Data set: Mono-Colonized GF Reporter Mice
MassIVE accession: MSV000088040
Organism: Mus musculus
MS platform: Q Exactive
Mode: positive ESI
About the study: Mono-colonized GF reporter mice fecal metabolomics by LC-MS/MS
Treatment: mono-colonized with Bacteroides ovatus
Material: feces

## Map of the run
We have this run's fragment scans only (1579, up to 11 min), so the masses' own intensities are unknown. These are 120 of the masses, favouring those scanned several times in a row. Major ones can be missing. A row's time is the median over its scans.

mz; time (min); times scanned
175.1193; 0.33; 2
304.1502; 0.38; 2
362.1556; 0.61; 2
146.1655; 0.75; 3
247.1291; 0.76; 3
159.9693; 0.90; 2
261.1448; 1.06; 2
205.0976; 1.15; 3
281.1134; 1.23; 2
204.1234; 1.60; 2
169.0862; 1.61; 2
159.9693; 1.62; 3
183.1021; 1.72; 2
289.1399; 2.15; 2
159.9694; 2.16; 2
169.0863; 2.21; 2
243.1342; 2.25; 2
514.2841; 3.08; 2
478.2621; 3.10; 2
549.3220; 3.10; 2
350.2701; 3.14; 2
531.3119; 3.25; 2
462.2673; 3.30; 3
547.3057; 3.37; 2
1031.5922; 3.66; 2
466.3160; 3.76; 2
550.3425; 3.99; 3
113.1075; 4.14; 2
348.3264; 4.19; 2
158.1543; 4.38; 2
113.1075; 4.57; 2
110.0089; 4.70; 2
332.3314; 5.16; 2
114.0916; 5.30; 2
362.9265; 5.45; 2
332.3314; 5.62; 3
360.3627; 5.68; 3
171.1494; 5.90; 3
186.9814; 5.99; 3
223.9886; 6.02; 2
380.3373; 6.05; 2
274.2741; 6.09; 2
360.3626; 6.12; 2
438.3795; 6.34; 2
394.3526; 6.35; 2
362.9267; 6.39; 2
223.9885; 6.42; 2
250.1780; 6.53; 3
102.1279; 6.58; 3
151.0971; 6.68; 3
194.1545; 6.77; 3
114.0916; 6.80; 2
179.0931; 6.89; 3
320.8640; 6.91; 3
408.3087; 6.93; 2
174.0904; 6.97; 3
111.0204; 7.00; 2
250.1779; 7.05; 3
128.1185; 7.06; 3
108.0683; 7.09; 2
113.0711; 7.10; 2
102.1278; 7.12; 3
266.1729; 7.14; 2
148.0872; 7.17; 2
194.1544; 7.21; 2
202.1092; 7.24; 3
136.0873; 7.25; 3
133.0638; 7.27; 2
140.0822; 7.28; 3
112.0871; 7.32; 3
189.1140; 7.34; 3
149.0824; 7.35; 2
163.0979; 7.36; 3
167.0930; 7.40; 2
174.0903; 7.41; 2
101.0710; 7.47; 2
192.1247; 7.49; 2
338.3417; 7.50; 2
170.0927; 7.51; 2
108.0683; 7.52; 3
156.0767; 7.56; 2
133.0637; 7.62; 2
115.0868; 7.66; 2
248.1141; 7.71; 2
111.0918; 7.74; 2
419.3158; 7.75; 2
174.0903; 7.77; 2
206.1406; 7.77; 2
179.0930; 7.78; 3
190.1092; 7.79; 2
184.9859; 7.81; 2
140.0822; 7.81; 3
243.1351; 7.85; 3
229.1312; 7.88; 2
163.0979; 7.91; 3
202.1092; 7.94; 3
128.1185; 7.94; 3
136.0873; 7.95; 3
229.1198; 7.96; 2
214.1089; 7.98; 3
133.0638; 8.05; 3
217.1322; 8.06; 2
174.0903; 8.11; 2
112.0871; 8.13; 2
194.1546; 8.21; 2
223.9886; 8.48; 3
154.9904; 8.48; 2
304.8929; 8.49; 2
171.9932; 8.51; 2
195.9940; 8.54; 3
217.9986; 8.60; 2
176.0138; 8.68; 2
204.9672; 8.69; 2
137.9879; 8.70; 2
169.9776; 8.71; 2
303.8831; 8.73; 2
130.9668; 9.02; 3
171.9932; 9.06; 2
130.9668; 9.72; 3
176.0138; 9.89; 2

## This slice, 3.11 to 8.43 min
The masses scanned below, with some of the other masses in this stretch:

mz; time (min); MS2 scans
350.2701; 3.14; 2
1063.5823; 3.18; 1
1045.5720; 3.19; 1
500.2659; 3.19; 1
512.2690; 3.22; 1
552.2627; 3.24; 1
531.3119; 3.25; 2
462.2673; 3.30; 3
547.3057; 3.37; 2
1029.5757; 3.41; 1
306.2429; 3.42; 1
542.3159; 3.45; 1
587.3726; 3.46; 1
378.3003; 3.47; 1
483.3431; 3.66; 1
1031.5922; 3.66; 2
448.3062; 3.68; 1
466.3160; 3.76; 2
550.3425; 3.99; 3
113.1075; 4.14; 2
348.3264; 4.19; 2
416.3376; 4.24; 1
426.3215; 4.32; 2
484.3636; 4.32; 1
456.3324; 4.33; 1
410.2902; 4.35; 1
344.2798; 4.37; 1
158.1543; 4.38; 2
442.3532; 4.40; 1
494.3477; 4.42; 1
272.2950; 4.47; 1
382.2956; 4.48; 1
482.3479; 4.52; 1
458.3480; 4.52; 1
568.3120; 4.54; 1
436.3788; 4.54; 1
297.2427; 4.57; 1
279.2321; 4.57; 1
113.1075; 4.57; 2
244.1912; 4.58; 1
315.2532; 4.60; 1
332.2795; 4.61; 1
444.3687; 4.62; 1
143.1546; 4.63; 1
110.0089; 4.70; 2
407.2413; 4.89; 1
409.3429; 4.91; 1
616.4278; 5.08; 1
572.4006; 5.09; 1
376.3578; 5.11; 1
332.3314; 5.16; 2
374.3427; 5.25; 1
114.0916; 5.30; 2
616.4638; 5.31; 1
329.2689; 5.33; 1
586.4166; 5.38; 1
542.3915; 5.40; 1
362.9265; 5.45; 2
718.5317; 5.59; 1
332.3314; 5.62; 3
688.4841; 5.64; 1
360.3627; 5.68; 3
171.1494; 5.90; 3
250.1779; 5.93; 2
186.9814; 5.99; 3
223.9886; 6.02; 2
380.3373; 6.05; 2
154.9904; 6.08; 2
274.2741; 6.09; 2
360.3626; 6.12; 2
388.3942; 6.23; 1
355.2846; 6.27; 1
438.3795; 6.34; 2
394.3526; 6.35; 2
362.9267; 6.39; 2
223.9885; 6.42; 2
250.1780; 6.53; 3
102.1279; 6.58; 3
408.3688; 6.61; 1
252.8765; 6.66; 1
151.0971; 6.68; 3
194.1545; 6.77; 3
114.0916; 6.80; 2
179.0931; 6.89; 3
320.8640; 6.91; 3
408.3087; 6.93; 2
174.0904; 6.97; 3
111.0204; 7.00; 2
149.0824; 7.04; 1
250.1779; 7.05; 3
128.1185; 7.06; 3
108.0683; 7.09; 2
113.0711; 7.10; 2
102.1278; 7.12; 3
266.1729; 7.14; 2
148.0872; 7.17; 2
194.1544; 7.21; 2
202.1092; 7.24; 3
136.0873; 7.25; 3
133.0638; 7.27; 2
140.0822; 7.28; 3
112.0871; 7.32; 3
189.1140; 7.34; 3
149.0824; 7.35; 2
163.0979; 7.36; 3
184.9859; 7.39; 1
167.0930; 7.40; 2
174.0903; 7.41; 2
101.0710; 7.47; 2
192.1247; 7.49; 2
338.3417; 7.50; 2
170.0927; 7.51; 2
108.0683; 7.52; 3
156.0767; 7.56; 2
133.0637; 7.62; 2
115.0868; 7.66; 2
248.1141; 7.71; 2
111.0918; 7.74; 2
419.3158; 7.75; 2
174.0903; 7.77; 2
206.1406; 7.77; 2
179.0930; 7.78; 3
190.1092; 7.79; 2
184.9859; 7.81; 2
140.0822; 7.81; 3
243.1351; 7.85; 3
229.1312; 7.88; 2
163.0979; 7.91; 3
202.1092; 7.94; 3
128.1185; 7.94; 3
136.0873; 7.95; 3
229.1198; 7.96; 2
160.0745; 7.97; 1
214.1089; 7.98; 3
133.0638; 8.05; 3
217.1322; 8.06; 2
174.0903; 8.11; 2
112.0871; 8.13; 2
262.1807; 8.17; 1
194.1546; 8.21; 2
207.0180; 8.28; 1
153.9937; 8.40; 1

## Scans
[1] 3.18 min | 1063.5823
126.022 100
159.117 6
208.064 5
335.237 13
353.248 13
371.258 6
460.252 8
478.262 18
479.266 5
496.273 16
Ion formula C52H91N2O16S2+; adduct and structure open. Confidence 0.93. Class: Steroids and steroid derivatives.
Peak assignments:
- m/z 126.022 C2H8NO3S+
- m/z 159.117 C12H15+
- m/z 208.064 C7H14NO4S+
- m/z 371.258 C24H35O3+
- m/z 460.252 C26H38NO4S+

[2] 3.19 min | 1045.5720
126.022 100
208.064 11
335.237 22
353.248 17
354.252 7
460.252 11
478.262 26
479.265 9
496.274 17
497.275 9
Ion formula C52H89N2O15S2+; adduct and structure open. Another ion of the same compound would help confirm this. Confidence 0.91.
Peak assignments:
- m/z 126.022 C2H8NO3S+
- m/z 208.064 C7H14NO4S+
- m/z 460.252 C26H38NO4S+
- m/z 496.274 C26H42NO6S+

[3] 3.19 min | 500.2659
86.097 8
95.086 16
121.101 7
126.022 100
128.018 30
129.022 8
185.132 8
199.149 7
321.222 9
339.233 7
Tentative composition C25H42NO7S+. This scan alone may not settle the call. Confidence 0.64.
Peak assignments:
- m/z 86.097 C5H12N+
- m/z 95.086 C7H11+
- m/z 121.101 C9H13+
- m/z 126.022 C2H8NO3S+
- m/z 185.132 C14H17+
- m/z 199.149 C15H19+
- m/z 321.222 C23H29O+
- m/z 339.233 C23H31O2+

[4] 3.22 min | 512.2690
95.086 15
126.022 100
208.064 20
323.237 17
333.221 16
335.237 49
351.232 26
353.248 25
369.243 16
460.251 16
Ion C26H42NO7S+; neutral C26H41NO7S, RDBE 7; structure open.
Peak assignments:
- m/z 95.086 C7H11+
- m/z 126.022 C2H8NO3S+
- m/z 208.064 C7H14NO4S+
- m/z 323.237 C23H31O+
- m/z 333.221 C24H29O+
- m/z 335.237 C24H31O+
- m/z 351.232 C24H31O2+
- m/z 353.248 C24H33O2+
- m/z 369.243 C24H33O3+

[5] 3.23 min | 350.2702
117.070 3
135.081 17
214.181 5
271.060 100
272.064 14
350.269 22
Ion formula C21H36NO3+; adduct and structure open. This scan alone may not settle the call. Much of the strong signal is not assigned to this ion.

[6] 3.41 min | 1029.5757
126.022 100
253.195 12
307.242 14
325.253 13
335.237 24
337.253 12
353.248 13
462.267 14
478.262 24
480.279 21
Not annotated.

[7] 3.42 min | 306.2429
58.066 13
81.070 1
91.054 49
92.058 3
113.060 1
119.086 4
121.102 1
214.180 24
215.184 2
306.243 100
C19H32NO2+; most likely C19H32NO2 as [M]+. No structure assigned. Confidence 0.97. Class: Benzene and substituted derivatives.
Ranked candidates for C19H32NO2 [M]+:
- C[N+](C)(CCCCCCCCCC(=O)O)Cc1ccccc1 (in silico) 0.21
- none of these 0.79
Peak assignments:
- m/z 58.066 C3H8N+
- m/z 91.054 C7H7+
- m/z 119.086 C9H11+
- m/z 214.180 C12H24NO2+ loss of C7H8
- m/z 306.243 C19H32NO2+ precursor

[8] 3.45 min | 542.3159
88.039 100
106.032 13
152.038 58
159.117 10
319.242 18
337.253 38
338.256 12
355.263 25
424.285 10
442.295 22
C28H48NO7S+; most likely C28H47NO7S as [M+H]+. No structure assigned. Confidence 0.92. Class: Steroids and steroid derivatives.
Peak assignments:
- m/z 88.039 C3H6NO2+
- m/z 106.032 C3H8NOS+
- m/z 152.038 C4H10NO3S+
- m/z 159.117 C12H15+
- m/z 355.263 C24H35O2+
- m/z 424.285 C27H38NO3+
- m/z 442.295 C27H40NO4+

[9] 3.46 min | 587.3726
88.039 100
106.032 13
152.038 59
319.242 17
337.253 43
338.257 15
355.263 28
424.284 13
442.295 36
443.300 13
Fragments with one fitting formula: 88.039 C3H6NO2+.

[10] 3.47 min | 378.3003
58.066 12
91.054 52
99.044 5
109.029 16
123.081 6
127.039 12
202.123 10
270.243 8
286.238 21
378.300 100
C23H40NO3+; most likely C23H40NO3 as [M]+. No structure assigned. Confidence 0.82.
Ranked candidates for C23H40NO3 [M]+:
- C[N+](C)(CCCCCCCCCCCCC(O)C(=O)O)Cc1ccccc1 (in silico) 0.20
- none of these 0.80
Peak assignments:
- m/z 58.066 C3H8N+
- m/z 91.054 C7H7+
- m/z 99.044 C5H7O2+
- m/z 109.029 C6H5O2+
- m/z 123.081 C8H11O+
- m/z 127.039 C6H7O3+
- m/z 202.123 C13H16NO+
- m/z 270.243 C16H32NO2+
- m/z 286.238 C16H32NO3+ loss of C7H8
- m/z 378.300 C23H40NO3+ precursor

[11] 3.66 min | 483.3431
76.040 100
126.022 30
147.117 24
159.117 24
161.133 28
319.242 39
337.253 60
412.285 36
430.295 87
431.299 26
[M+NH4]+ of C26H43NO6; probably glycohyocholic acid, CC(CCC(=O)NCC(=O)O)C1CCC2C3C(O)C(O)C4CC(O)CCC4(C)C3CCC12C or a near isomer. Confidence 0.77. Class: Steroids and steroid derivatives.
Ranked candidates for C26H43NO6 [M+NH4]+:
- glycohyocholic acid, CC(CCC(=O)NCC(=O)O)C1CCC2C3C(O)C(O)C4CC(O)CCC4(C)C3CCC12C 0.42
- CC(CCC(=O)NCC(=O)O)C1CCC2C3(O)CCC4CC(O)CCC4(C)C3CC(O)C12C 0.06
- CC(CCC(=O)NCC(=O)O)C1CCC2C3CC(O)C4(O)CC(O)CCC4(C)C3CCC12C 0.05
- none of these 0.47
Peak assignments:
- m/z 76.040 C2H6NO2+
- m/z 147.117 C11H15+
- m/z 159.117 C12H15+
- m/z 161.133 C12H17+
- m/z 319.242 C24H31+
- m/z 337.253 C24H33O+
- m/z 412.285 C26H38NO3+
- m/z 430.295 C26H40NO4+ loss of 2 H2O + NH3

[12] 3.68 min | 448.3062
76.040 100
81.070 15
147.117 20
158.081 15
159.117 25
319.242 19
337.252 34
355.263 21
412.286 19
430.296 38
Appears at about the same time as scan 11, and together they fit one molecule, C26H43NO6, as [M+NH4]+ there and [M+H-H2O]+ here. So this ion is probably C26H42NO5+.
Peak assignments:
- m/z 76.040 C2H6NO2+
- m/z 81.070 C6H9+
- m/z 147.117 C11H15+
- m/z 158.081 C7H12NO3+
- m/z 159.117 C12H15+
- m/z 319.242 C24H31+
- m/z 337.252 C24H33O+
- m/z 355.263 C24H35O2+ loss of C2H7NO3
- m/z 412.286 C26H38NO3+ loss of 2 H2O
- m/z 430.296 C26H40NO4+ loss of H2O

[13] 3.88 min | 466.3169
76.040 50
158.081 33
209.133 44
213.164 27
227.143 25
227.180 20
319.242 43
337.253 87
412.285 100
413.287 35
Level 2: glycocholic acid | C26H43NO6 | [M+H]+ | OC(=O)CNC(=O)CCC(C)C1CCC2C3C(O)CC4CC(O)CCC4(C)C3CC(O)C12C. Belongs to Lipids and lipid-like molecules / Steroids and steroid derivatives.
Peak assignments:
- m/z 76.040 C2H6NO2+
- m/z 158.081 C7H12NO3+ from *C(C)CCC(=O)NCC(=O)O
- m/z 209.133 C16H17+
- m/z 213.164 C16H21+
- m/z 227.143 C16H19O+
- m/z 227.180 C17H23+
- m/z 319.242 C24H31+
- m/z 337.253 C24H33O+
- m/z 412.285 C26H38NO3+ loss of 3 H2O

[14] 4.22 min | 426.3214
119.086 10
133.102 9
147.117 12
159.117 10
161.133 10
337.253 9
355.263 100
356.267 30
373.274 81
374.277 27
C24H40O5, seen as [M+NH4]+. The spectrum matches cholic acid, CC(CCC(=O)O)C1CCC2C3C(O)CC4CC(O)CCC4(C)C3CC(O)C12C (MSI level 2). Compound class: Lipids and lipid-like molecules > Steroids and steroid derivatives.
Peak assignments:
- m/z 119.086 C9H11+
- m/z 133.102 C10H13+
- m/z 147.117 C11H15+
- m/z 159.117 C12H15+
- m/z 161.133 C12H17+
- m/z 337.253 C24H33O+
- m/z 355.263 C24H35O2+
- m/z 373.274 C24H37O3+ loss of 2 H2O + NH3

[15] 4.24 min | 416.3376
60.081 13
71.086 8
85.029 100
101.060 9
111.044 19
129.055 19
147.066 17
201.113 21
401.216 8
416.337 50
acylcarnitine; CAR 16:0;O; C23H45NO5; [M+H]+.
Peak assignments:
- m/z 60.081 C3H10N+
- m/z 71.086 C5H11+
- m/z 85.029 C4H5O2+
- m/z 101.060 C5H9O2+
- m/z 111.044 C6H7O2+
- m/z 129.055 C6H9O3+
- m/z 147.066 C6H11O4+
- m/z 201.113 C10H17O4+
- m/z 416.337 C23H46NO5+ precursor

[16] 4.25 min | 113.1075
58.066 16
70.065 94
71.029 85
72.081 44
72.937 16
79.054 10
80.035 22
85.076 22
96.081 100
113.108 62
Ion formula C6H13N2+; adduct and structure open. Confidence 1.00.
Peak assignments:
- m/z 58.066 C3H8N+ loss of C3H5N
- m/z 70.065 C4H8N+ loss of C2H5N
- m/z 72.081 C4H10N+ loss of C2H3N
- m/z 85.076 C4H9N2+ loss of C2H4
- m/z 96.081 C6H10N+ loss of NH3
- m/z 113.108 C6H13N2+ precursor

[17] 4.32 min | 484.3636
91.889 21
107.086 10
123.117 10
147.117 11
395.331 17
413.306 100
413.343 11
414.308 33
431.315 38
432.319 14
C27H50NO6+; most likely C27H46O6 as [M+NH4]+. No structure assigned. Confidence 0.90. Class: Steroids and steroid derivatives.
Ranked candidates for C27H46O6 [M+NH4]+:
- CC(CCC(O)C(C)C(=O)O)C1CCC2C3C(O)CC4CC(O)CCC4(C)C3CC(O)C12C 0.13
- CC(CCCC(C)(O)C(=O)O)C1CCC2C3C(O)CC4CC(O)CCC4(C)C3CC(O)C12C 0.11
- CC(CCC(O)C(C)C(=O)O)C1C(O)CC2C3C(O)CC4CC(O)CCC4(C)C3CCC21C 0.03
- none of these 0.73
Peak assignments:
- m/z 107.086 C8H11+
- m/z 123.117 C9H15+
- m/z 147.117 C11H15+
- m/z 413.306 C27H41O3+
- m/z 431.315 C27H43O4+ loss of 2 H2O + NH3

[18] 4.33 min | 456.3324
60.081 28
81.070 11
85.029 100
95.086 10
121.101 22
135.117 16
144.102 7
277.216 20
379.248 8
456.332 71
acylcarnitine; CAR 18:2;O2; C25H45NO6; [M+H]+.
Peak assignments:
- m/z 60.081 C3H10N+
- m/z 81.070 C6H9+
- m/z 85.029 C4H5O2+
- m/z 95.086 C7H11+
- m/z 121.101 C9H13+
- m/z 135.117 C10H15+
- m/z 144.102 C7H14NO2+
- m/z 277.216 C18H29O2+
- m/z 379.248 C22H35O5+
- m/z 456.332 C25H46NO6+ precursor

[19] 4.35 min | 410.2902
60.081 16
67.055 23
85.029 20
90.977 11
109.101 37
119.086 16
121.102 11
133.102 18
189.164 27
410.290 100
Level 3: CAR 16:3;O | C23H39NO5 | [M+H]+.
Peak assignments:
- m/z 60.081 C3H10N+
- m/z 67.055 C5H7+
- m/z 85.029 C4H5O2+
- m/z 109.101 C8H13+
- m/z 119.086 C9H11+
- m/z 121.102 C9H13+
- m/z 133.102 C10H13+
- m/z 189.164 C14H21+
- m/z 410.290 C23H40NO5+ precursor

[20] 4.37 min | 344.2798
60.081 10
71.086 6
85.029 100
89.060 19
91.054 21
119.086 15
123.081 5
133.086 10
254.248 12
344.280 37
Ion formula C19H38NO4+; adduct and structure open. Confidence 1.00. Class: Fatty Acyls.
Peak assignments:
- m/z 60.081 C3H10N+
- m/z 71.086 C5H11+
- m/z 85.029 C4H5O2+
- m/z 91.054 C7H7+
- m/z 119.086 C9H11+
- m/z 123.081 C8H11O+
- m/z 254.248 C16H32NO+ loss of C3H6O3
- m/z 344.280 C19H38NO4+ precursor

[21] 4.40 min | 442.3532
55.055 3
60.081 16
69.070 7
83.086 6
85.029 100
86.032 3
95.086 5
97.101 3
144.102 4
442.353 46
Fragments are those of a acylcarnitine. Mass fits CAR 18:1;O, C25H47NO5, as [M+H]+.
Peak assignments:
- m/z 60.081 C3H10N+
- m/z 69.070 C5H9+
- m/z 83.086 C6H11+
- m/z 85.029 C4H5O2+
- m/z 95.086 C7H11+
- m/z 144.102 C7H14NO2+
- m/z 442.353 C25H48NO5+ precursor

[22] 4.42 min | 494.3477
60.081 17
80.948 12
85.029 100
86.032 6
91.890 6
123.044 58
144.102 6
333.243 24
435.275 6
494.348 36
Fragments are those of a acylcarnitine. Mass fits CAR 21:4;O2, C28H47NO6, as [M+H]+.
Peak assignments:
- m/z 60.081 C3H10N+
- m/z 85.029 C4H5O2+
- m/z 123.044 C7H7O2+
- m/z 144.102 C7H14NO2+
- m/z 333.243 C21H33O3+
- m/z 435.275 C25H39O6+ loss of C3H9N
- m/z 494.348 C28H48NO6+ precursor

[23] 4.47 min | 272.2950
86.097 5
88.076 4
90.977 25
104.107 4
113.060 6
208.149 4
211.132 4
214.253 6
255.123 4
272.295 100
Fragments with one fitting formula: 104.107 C5H14NO+, 88.076 C4H10NO+, 86.097 C5H12N+.

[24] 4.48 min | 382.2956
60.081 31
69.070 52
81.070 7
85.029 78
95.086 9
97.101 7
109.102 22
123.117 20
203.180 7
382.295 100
Ion formula C22H40NO4+; adduct and structure open. Confidence 1.00.
Peak assignments:
- m/z 60.081 C3H10N+
- m/z 69.070 C5H9+
- m/z 81.070 C6H9+
- m/z 85.029 C4H5O2+
- m/z 95.086 C7H11+
- m/z 97.101 C7H13+
- m/z 109.102 C8H13+
- m/z 123.117 C9H15+
- m/z 203.180 C15H23+
- m/z 382.295 C22H40NO4+ precursor

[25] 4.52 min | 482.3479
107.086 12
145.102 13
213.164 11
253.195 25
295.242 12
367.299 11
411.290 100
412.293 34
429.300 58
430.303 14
C27H48NO6+; most likely C27H44O6 as [M+NH4]+. No structure assigned. Confidence 0.98. Class: Steroids and steroid derivatives.
Peak assignments:
- m/z 107.086 C8H11+
- m/z 145.102 C11H13+
- m/z 213.164 C16H21+
- m/z 253.195 C19H25+
- m/z 367.299 C26H39O+
- m/z 411.290 C27H39O3+
- m/z 429.300 C27H41O4+ loss of 2 H2O + NH3

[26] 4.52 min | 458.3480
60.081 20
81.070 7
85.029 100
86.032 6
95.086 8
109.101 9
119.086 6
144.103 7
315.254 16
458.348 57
CAR 18:1;O2, C25H47NO6, [M+H]+; acylcarnitine by its class-specific fragments.
Peak assignments:
- m/z 60.081 C3H10N+
- m/z 81.070 C6H9+
- m/z 85.029 C4H5O2+
- m/z 95.086 C7H11+
- m/z 109.101 C8H13+
- m/z 119.086 C9H11+
- m/z 144.103 C7H14NO2+
- m/z 315.254 C18H35O4+
- m/z 458.348 C25H48NO6+ precursor

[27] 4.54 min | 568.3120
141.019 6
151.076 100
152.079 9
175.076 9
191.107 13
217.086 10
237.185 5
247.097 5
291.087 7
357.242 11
C29H46NO10+; most likely C29H42O10 as [M+NH4]+. No structure assigned. Confidence 0.98.
Peak assignments:
- m/z 141.019 C6H5O4+
- m/z 151.076 C9H11O2+
- m/z 175.076 C11H11O2+
- m/z 191.107 C12H15O2+
- m/z 217.086 C13H13O3+
- m/z 237.185 C15H25O2+
- m/z 247.097 C14H15O4+
- m/z 291.087 C15H15O6+
- m/z 357.242 C23H33O3+

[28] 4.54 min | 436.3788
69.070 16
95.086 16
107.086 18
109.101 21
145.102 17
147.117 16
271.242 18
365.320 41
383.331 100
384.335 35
Ion formula C27H50NO3+; adduct and structure open. Confidence 1.00. Class: Steroids and steroid derivatives.
Ranked candidates for C27H46O3 [M+NH4]+:
- CC(C)=CCCC(C)C1CCC2C3C(O)CC4CC(O)CCC4(C)C3CC(O)C12C 0.16
- none of these 0.84
Peak assignments:
- m/z 69.070 C5H9+
- m/z 95.086 C7H11+
- m/z 107.086 C8H11+
- m/z 109.101 C8H13+
- m/z 145.102 C11H13+
- m/z 147.117 C11H15+
- m/z 365.320 C27H41+
- m/z 383.331 C27H43O+ loss of 2 H2O + NH3

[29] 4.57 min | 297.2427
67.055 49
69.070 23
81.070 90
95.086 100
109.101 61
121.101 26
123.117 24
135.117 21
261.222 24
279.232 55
Ion formula C18H33O3+; adduct and structure open. Confidence 1.00.
Peak assignments:
- m/z 67.055 C5H7+
- m/z 69.070 C5H9+
- m/z 81.070 C6H9+
- m/z 95.086 C7H11+
- m/z 109.101 C8H13+
- m/z 121.101 C9H13+
- m/z 123.117 C9H15+
- m/z 135.117 C10H15+
- m/z 261.222 C18H29O+ loss of 2 H2O
- m/z 279.232 C18H31O2+ loss of H2O

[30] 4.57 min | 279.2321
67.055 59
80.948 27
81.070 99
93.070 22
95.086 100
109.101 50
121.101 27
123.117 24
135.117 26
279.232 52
Ion formula C18H31O2+; adduct and structure open. Confidence 1.00. Class: Fatty Acyls. May be an in-source fragment.
Peak assignments:
- m/z 67.055 C5H7+
- m/z 81.070 C6H9+
- m/z 93.070 C7H9+
- m/z 95.086 C7H11+
- m/z 109.101 C8H13+
- m/z 121.101 C9H13+
- m/z 123.117 C9H15+
- m/z 135.117 C10H15+
- m/z 279.232 C18H31O2+ precursor

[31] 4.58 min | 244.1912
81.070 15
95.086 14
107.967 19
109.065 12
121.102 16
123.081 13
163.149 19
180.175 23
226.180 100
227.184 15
C13H26NO3+; most likely C13H25NO3 as [M+H]+. No structure assigned. Confidence 0.82.
Peak assignments:
- m/z 81.070 C6H9+
- m/z 95.086 C7H11+
- m/z 109.065 C7H9O+
- m/z 121.102 C9H13+
- m/z 123.081 C8H11O+
- m/z 163.149 C12H19+
- m/z 180.175 C12H22N+ loss of CH2O2 + H2O
- m/z 226.180 C13H24NO2+ loss of H2O

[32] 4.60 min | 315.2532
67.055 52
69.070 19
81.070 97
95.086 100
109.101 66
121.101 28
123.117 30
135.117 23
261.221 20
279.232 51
C18H35O4+; most likely C18H34O4 as [M+H]+. No structure assigned. Confidence 0.80.
Ranked candidates for C18H34O4 [M+H]+:
- 18-hydroxy-(9,10)-epoxy-octadecanoate, O=C(O)CCCCCCCC1OC1CCCCCCCCO 0.10
- none of these 0.90
Peak assignments:
- m/z 67.055 C5H7+
- m/z 69.070 C5H9+
- m/z 81.070 C6H9+
- m/z 95.086 C7H11+
- m/z 109.101 C8H13+
- m/z 121.101 C9H13+
- m/z 123.117 C9H15+
- m/z 135.117 C10H15+
- m/z 261.221 C18H29O+ loss of 3 H2O
- m/z 279.232 C18H31O2+ loss of 2 H2O

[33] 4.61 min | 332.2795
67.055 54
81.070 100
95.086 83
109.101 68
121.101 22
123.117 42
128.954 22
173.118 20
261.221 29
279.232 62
Comes out with scan 32, and the two masses fit one molecule, C18H34O4, as [M+H]+ there and [M+NH4]+ here. So this ion is probably C18H38NO4+.
Peak assignments:
- m/z 67.055 C5H7+
- m/z 81.070 C6H9+
- m/z 95.086 C7H11+
- m/z 109.101 C8H13+
- m/z 121.101 C9H13+
- m/z 123.117 C9H15+
- m/z 173.118 C9H17O3+
- m/z 261.221 C18H29O+
- m/z 279.232 C18H31O2+ loss of 2 H2O + NH3

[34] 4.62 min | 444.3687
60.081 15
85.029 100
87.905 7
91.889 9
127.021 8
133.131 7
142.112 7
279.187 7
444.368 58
Lipid: CAR 18:0;O (C25H49NO5, [M+H]+).
Peak assignments:
- m/z 60.081 C3H10N+
- m/z 85.029 C4H5O2+
- m/z 444.368 C25H50NO5+ precursor

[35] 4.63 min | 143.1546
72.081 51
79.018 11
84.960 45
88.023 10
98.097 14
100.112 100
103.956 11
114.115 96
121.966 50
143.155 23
Ion formula C8H19N2+; adduct and structure open. Confidence 0.90.
Peak assignments:
- m/z 72.081 C4H10N+ loss of C4H9N
- m/z 98.097 C6H12N+ loss of C2H7N
- m/z 100.112 C6H14N+ loss of C2H5N
- m/z 143.155 C8H19N2+ precursor

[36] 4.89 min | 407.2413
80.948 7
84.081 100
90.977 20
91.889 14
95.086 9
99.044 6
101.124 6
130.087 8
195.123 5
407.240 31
Fragments with one fitting formula: 130.087 C6H12NO2+, 99.044 C5H7O2+, 95.086 C7H11+, 84.081 C5H10N+.

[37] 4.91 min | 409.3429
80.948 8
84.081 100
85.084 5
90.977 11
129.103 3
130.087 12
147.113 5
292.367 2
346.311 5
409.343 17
C24H45N2O3+; most likely C24H44N2O3 as [M+H]+. No structure assigned. Confidence 0.97. Class: Carboxylic acids and derivatives.
Peak assignments:
- m/z 84.081 C5H10N+
- m/z 130.087 C6H12NO2+
- m/z 147.113 C6H15N2O2+
- m/z 346.311 C23H40NO+ loss of CH5NO2
- m/z 409.343 C24H45N2O3+ precursor

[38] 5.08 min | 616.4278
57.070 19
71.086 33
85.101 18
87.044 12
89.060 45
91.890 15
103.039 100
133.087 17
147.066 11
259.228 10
C29H62NO12+; most likely C29H58O12 as [M+NH4]+. No structure assigned. Confidence 0.96. Class: Carboxylic acids and derivatives.
Ranked candidates for C29H58O12 [M+NH4]+:
- CCCCCCCCCOCCOCCOCCOCCOCCOCCOCCOCCOCCOCC(=O)O 0.49
- CCCCCCCCCOCCOCCOC(=O)COCCOCCOCCOCCOCCOCCOCCO (in silico) 0.04
- none of these 0.47
Peak assignments:
- m/z 57.070 C4H9+
- m/z 71.086 C5H11+
- m/z 85.101 C6H13+
- m/z 87.044 C4H7O2+
- m/z 89.060 C4H9O2+
- m/z 103.039 C4H7O3+
- m/z 133.087 C6H13O3+
- m/z 147.066 C6H11O4+
- m/z 259.228 C15H31O3+

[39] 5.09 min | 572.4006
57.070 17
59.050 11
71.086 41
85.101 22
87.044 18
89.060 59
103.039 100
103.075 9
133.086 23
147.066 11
C27H58NO11+; most likely C27H54O11 as [M+NH4]+. No structure assigned. Confidence 0.98.
Ranked candidates for C27H54O11 [M+NH4]+:
- CCCCCCCCCOCCOCCOCCOCCOCCOCCOCCOCCOCC(=O)O (in silico) 0.21
- none of these 0.79
Peak assignments:
- m/z 57.070 C4H9+
- m/z 59.050 C3H7O+
- m/z 71.086 C5H11+
- m/z 85.101 C6H13+
- m/z 87.044 C4H7O2+
- m/z 89.060 C4H9O2+
- m/z 103.039 C4H7O3+
- m/z 103.075 C5H11O2+
- m/z 133.086 C6H13O3+
- m/z 147.066 C6H11O4+

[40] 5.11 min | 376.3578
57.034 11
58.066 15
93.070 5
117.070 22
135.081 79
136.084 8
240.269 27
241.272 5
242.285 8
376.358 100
C25H46NO+; most likely C25H46NO as [M]+. No structure assigned. Confidence 0.95. Class: Benzene and substituted derivatives.
Ranked candidates for C25H46NO [M]+:
- CCCCCCCCCCCCCC[N+](C)(C)C(C)C(O)c1ccccc1 (in silico) 0.23
- none of these 0.77
Peak assignments:
- m/z 57.034 C3H5O+
- m/z 58.066 C3H8N+
- m/z 93.070 C7H9+
- m/z 117.070 C9H9+
- m/z 135.081 C9H11O+
- m/z 240.269 C16H34N+
- m/z 242.285 C16H36N+
- m/z 376.358 C25H46NO+ precursor

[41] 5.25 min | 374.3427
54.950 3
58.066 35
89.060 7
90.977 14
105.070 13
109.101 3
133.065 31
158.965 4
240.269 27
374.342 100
Ion formula C25H44NO+; adduct and structure open. Confidence 0.94.
Peak assignments:
- m/z 58.066 C3H8N+
- m/z 105.070 C8H9+
- m/z 109.101 C8H13+
- m/z 133.065 C9H9O+
- m/z 240.269 C16H34N+
- m/z 374.342 C25H44NO+ precursor

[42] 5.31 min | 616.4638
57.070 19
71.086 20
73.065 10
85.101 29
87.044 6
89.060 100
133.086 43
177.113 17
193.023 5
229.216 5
C30H66NO11+; most likely C30H62O11 as [M+NH4]+. No structure assigned. Confidence 0.96. Class: Organooxygen compounds.
Ranked candidates for C30H62O11 [M+NH4]+:
- CCCCCCCCCCOCCOCCOCCOCCOCCOCCOCCOCCOCCOCCO 0.46
- none of these 0.54
Peak assignments:
- m/z 57.070 C4H9+
- m/z 71.086 C5H11+
- m/z 73.065 C4H9O+
- m/z 85.101 C6H13+
- m/z 87.044 C4H7O2+
- m/z 89.060 C4H9O2+
- m/z 133.086 C6H13O3+
- m/z 177.113 C8H17O4+
- m/z 229.216 C14H29O2+

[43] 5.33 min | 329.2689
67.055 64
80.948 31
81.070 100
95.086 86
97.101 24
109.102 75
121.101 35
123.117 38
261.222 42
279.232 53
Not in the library, but it fragments like FA 18:1;O2 offset by +14.0157 = +CH2. Likely C19H36O4, observed as [M+H]+. The scaffold is a hypothesis.
Peak assignments:
- m/z 67.055 C5H7+
- m/z 81.070 C6H9+
- m/z 95.086 C7H11+
- m/z 97.101 C7H13+
- m/z 109.102 C8H13+
- m/z 121.101 C9H13+
- m/z 123.117 C9H15+
- m/z 261.222 C18H29O+
- m/z 279.232 C18H31O2+

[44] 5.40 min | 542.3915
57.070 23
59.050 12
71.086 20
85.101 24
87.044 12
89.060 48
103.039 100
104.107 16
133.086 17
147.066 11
C26H56NO10+; most likely C26H52O10 as [M+NH4]+. No structure assigned. Confidence 0.98. Class: Carboxylic acids and derivatives.
Ranked candidates for C26H52O10 [M+NH4]+:
- CCCCCCCCCCOCCOCCOCCOCCOCCOCCOCCOCC(=O)O 0.50
- CCCCCCOCCOCCOCCOCCOCCOCCOCCOCC(=O)OC(C)(C)C 0.18
- none of these 0.32
Peak assignments:
- m/z 57.070 C4H9+
- m/z 59.050 C3H7O+
- m/z 71.086 C5H11+
- m/z 85.101 C6H13+
- m/z 87.044 C4H7O2+
- m/z 89.060 C4H9O2+
- m/z 103.039 C4H7O3+
- m/z 133.086 C6H13O3+
- m/z 147.066 C6H11O4+

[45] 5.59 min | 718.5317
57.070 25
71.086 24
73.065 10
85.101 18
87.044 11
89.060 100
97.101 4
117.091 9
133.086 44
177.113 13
C35H76NO13+; most likely C35H72O13 as [M+NH4]+. No structure assigned. Confidence 0.99. Class: Organooxygen compounds.
Ranked candidates for C35H72O13 [M+NH4]+:
- CCCCCCCCCCCOCCOCCOCCOCCOCCOCCOCCOCCOCCOCCOCCOCCO 0.48
- none of these 0.52
Peak assignments:
- m/z 57.070 C4H9+
- m/z 71.086 C5H11+
- m/z 73.065 C4H9O+
- m/z 85.101 C6H13+
- m/z 87.044 C4H7O2+
- m/z 89.060 C4H9O2+
- m/z 117.091 C6H13O2+
- m/z 133.086 C6H13O3+
- m/z 177.113 C8H17O4+

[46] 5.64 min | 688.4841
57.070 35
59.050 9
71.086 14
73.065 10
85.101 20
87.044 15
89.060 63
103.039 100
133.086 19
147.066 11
C33H70NO13+; most likely C33H66O13 as [M+NH4]+. No structure assigned. Confidence 0.97. Class: Carboxylic acids and derivatives.
Ranked candidates for C33H66O13 [M+NH4]+:
- CCCCCCCCCCCOCCOCCOCCOCCOCCOCCOCCOCCOCCOCCOCC(=O)O (in silico) 0.19
- none of these 0.81
Peak assignments:
- m/z 57.070 C4H9+
- m/z 59.050 C3H7O+
- m/z 71.086 C5H11+
- m/z 73.065 C4H9O+
- m/z 85.101 C6H13+
- m/z 87.044 C4H7O2+
- m/z 89.060 C4H9O2+
- m/z 103.039 C4H7O3+
- m/z 133.086 C6H13O3+
- m/z 147.066 C6H11O4+

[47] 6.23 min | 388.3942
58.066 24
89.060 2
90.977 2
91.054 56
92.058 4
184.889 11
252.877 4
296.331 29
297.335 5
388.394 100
Ranked ion formulas (unconfirmed): C27H50N+ 0.62. Assuming C27H50N+: peaks explained: 296.331 C20H42N+, 91.054 C7H7+, 58.066 C3H8N+.

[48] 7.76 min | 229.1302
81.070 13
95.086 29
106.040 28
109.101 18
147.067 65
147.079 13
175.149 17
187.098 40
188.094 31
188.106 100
Fragments with one fitting formula: 109.101 C8H13+, 95.086 C7H11+, 81.070 C6H9+.

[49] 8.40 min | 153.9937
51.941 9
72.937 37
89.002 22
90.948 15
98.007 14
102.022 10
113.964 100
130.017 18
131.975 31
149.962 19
Reads as inorganic or metal-containing ion. Confidence 0.80.

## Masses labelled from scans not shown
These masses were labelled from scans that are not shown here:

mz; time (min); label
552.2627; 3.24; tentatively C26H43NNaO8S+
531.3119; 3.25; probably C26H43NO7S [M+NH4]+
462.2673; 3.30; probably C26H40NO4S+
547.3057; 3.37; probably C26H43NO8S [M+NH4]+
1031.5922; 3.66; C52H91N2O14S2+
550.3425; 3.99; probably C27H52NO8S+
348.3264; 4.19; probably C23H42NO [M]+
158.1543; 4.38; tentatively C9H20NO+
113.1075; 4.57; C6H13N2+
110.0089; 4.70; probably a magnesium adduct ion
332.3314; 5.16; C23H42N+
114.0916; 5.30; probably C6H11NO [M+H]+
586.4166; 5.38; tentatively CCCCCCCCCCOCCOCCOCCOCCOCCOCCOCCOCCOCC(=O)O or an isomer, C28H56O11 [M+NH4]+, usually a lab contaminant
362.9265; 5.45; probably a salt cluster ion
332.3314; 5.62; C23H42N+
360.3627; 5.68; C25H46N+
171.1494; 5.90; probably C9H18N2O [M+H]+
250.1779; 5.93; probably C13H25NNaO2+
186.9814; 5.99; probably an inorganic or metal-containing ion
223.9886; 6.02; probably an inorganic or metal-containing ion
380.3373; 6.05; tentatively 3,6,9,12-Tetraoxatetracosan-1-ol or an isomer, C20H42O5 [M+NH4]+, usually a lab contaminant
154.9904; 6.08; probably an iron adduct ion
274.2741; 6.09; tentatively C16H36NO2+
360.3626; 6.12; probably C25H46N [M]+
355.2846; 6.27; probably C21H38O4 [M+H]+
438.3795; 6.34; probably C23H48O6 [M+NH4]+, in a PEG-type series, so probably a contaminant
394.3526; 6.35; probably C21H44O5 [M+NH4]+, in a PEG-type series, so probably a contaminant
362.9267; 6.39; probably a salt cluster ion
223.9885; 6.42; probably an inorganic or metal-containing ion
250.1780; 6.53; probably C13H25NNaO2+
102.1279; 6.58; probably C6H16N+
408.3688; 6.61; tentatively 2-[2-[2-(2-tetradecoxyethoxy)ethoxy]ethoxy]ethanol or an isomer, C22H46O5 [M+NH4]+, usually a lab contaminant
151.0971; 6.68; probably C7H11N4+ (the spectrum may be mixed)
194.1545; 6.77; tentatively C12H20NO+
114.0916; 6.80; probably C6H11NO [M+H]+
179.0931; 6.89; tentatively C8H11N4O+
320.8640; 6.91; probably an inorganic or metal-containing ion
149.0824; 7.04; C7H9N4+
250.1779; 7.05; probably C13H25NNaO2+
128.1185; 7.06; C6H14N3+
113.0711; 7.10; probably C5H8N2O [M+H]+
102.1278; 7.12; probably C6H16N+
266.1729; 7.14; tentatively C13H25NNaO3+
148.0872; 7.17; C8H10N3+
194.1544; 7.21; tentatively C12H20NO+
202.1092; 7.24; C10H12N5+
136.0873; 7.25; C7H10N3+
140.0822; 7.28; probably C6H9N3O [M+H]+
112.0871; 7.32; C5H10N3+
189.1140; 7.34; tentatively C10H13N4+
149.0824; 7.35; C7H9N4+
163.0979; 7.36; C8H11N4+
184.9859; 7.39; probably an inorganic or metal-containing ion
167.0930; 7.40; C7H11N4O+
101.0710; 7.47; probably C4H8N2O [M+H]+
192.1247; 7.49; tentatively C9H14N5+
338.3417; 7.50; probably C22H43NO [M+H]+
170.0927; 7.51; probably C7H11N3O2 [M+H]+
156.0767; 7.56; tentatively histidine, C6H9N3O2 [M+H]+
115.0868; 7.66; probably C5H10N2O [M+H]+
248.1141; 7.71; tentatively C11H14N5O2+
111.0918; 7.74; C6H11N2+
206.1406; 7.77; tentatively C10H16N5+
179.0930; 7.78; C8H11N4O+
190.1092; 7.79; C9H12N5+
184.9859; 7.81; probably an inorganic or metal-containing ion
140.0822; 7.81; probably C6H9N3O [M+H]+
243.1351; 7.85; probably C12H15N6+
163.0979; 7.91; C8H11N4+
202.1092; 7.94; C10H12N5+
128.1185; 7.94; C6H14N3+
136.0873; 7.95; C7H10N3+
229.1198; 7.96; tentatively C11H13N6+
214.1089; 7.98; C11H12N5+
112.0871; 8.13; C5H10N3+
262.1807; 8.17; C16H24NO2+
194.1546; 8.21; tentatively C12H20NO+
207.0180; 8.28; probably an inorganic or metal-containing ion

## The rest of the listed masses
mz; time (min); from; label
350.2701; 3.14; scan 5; probably C21H36NO3+ (the spectrum may be mixed)
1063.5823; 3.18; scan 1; C52H91N2O16S2+
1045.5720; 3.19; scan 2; probably C52H89N2O15S2+
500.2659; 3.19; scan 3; tentatively C25H42NO7S+
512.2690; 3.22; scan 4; C26H42NO7S+
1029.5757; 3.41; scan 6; no label
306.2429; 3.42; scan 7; probably C19H32NO2 [M]+
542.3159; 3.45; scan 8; probably C28H47NO7S [M+H]+
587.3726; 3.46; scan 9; no label
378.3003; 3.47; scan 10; probably C23H40NO3 [M]+
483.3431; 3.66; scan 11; likely glycohyocholic acid or an isomer, C26H43NO6 [M+NH4]+
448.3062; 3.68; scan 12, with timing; probably [M+H-H2O]+ of the molecule that gives 466.3160 (putatively glycocholic acid)
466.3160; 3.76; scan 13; putatively glycocholic acid, C26H43NO6 [M+H]+
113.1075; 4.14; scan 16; C6H13N2+
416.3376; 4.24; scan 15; CAR 16:0;O, C23H45NO5 [M+H]+
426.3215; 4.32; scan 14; putatively cholic acid, C24H40O5 [M+NH4]+
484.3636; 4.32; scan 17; probably C27H46O6 [M+NH4]+
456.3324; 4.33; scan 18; CAR 18:2;O2, C25H45NO6 [M+H]+
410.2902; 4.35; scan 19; CAR 16:3;O, C23H39NO5 [M+H]+
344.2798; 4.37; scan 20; C19H38NO4+
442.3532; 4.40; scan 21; CAR 18:1;O, C25H47NO5 [M+H]+
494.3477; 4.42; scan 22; CAR 21:4;O2, C28H47NO6 [M+H]+
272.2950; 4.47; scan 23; no label
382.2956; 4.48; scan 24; C22H40NO4+
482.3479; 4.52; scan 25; probably C27H44O6 [M+NH4]+
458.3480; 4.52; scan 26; CAR 18:1;O2, C25H47NO6 [M+H]+
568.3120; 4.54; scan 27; probably C29H42O10 [M+NH4]+
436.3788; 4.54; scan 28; C27H50NO3+
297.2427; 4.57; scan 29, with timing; probably [M+H-H2O]+ of the molecule that gives 315.2532 (C18H34O4)
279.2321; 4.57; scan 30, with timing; probably [M+H-2H2O]+ of the molecule that gives 315.2532 (C18H34O4)
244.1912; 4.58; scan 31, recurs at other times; probably C13H25NO3 [M+H]+ (perhaps background, or a peak's tail)
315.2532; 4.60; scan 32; probably C18H34O4 [M+H]+
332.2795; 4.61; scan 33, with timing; probably [M+NH4]+ of the molecule that gives 315.2532 (C18H34O4)
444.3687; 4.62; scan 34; CAR 18:0;O, C25H49NO5 [M+H]+
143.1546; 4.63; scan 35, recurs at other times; C8H19N2+ (perhaps background, or a peak's tail)
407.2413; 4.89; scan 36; no label
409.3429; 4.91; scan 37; probably C24H44N2O3 [M+H]+
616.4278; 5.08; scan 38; probably C29H58O12 [M+NH4]+
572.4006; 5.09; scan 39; probably C27H54O11 [M+NH4]+
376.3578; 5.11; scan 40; probably C25H46NO [M]+
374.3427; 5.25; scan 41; C25H44NO+
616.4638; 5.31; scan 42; probably C30H62O11 [M+NH4]+
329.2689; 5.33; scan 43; probably C19H36O4 [M+H]+
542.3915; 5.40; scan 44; probably C26H52O10 [M+NH4]+
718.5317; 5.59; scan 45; probably C35H72O13 [M+NH4]+
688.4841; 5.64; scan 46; probably C33H66O13 [M+NH4]+, in a PEG-type series, so probably a contaminant
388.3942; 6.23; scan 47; no label
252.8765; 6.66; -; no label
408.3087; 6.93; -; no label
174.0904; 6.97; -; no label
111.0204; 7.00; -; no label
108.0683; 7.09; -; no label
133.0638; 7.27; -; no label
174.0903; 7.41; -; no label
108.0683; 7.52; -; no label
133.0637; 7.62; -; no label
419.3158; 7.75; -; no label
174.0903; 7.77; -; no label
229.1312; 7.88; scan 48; no label
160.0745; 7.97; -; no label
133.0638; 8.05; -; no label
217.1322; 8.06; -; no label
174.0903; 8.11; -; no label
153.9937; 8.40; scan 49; probably an inorganic or metal-containing ion

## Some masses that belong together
- At 3.76 min, 2 masses probably come from one molecule, putatively glycocholic acid (C26H43NO6): 466.3160 [M+H]+ and 448.3062 [M+H-H2O]+.
- At 4.60 min, 4 masses probably come from one molecule, C18H34O4: 315.2532 [M+H]+, 332.2795 [M+NH4]+, 297.2427 [M+H-H2O]+ and 279.2321 [M+H-2H2O]+.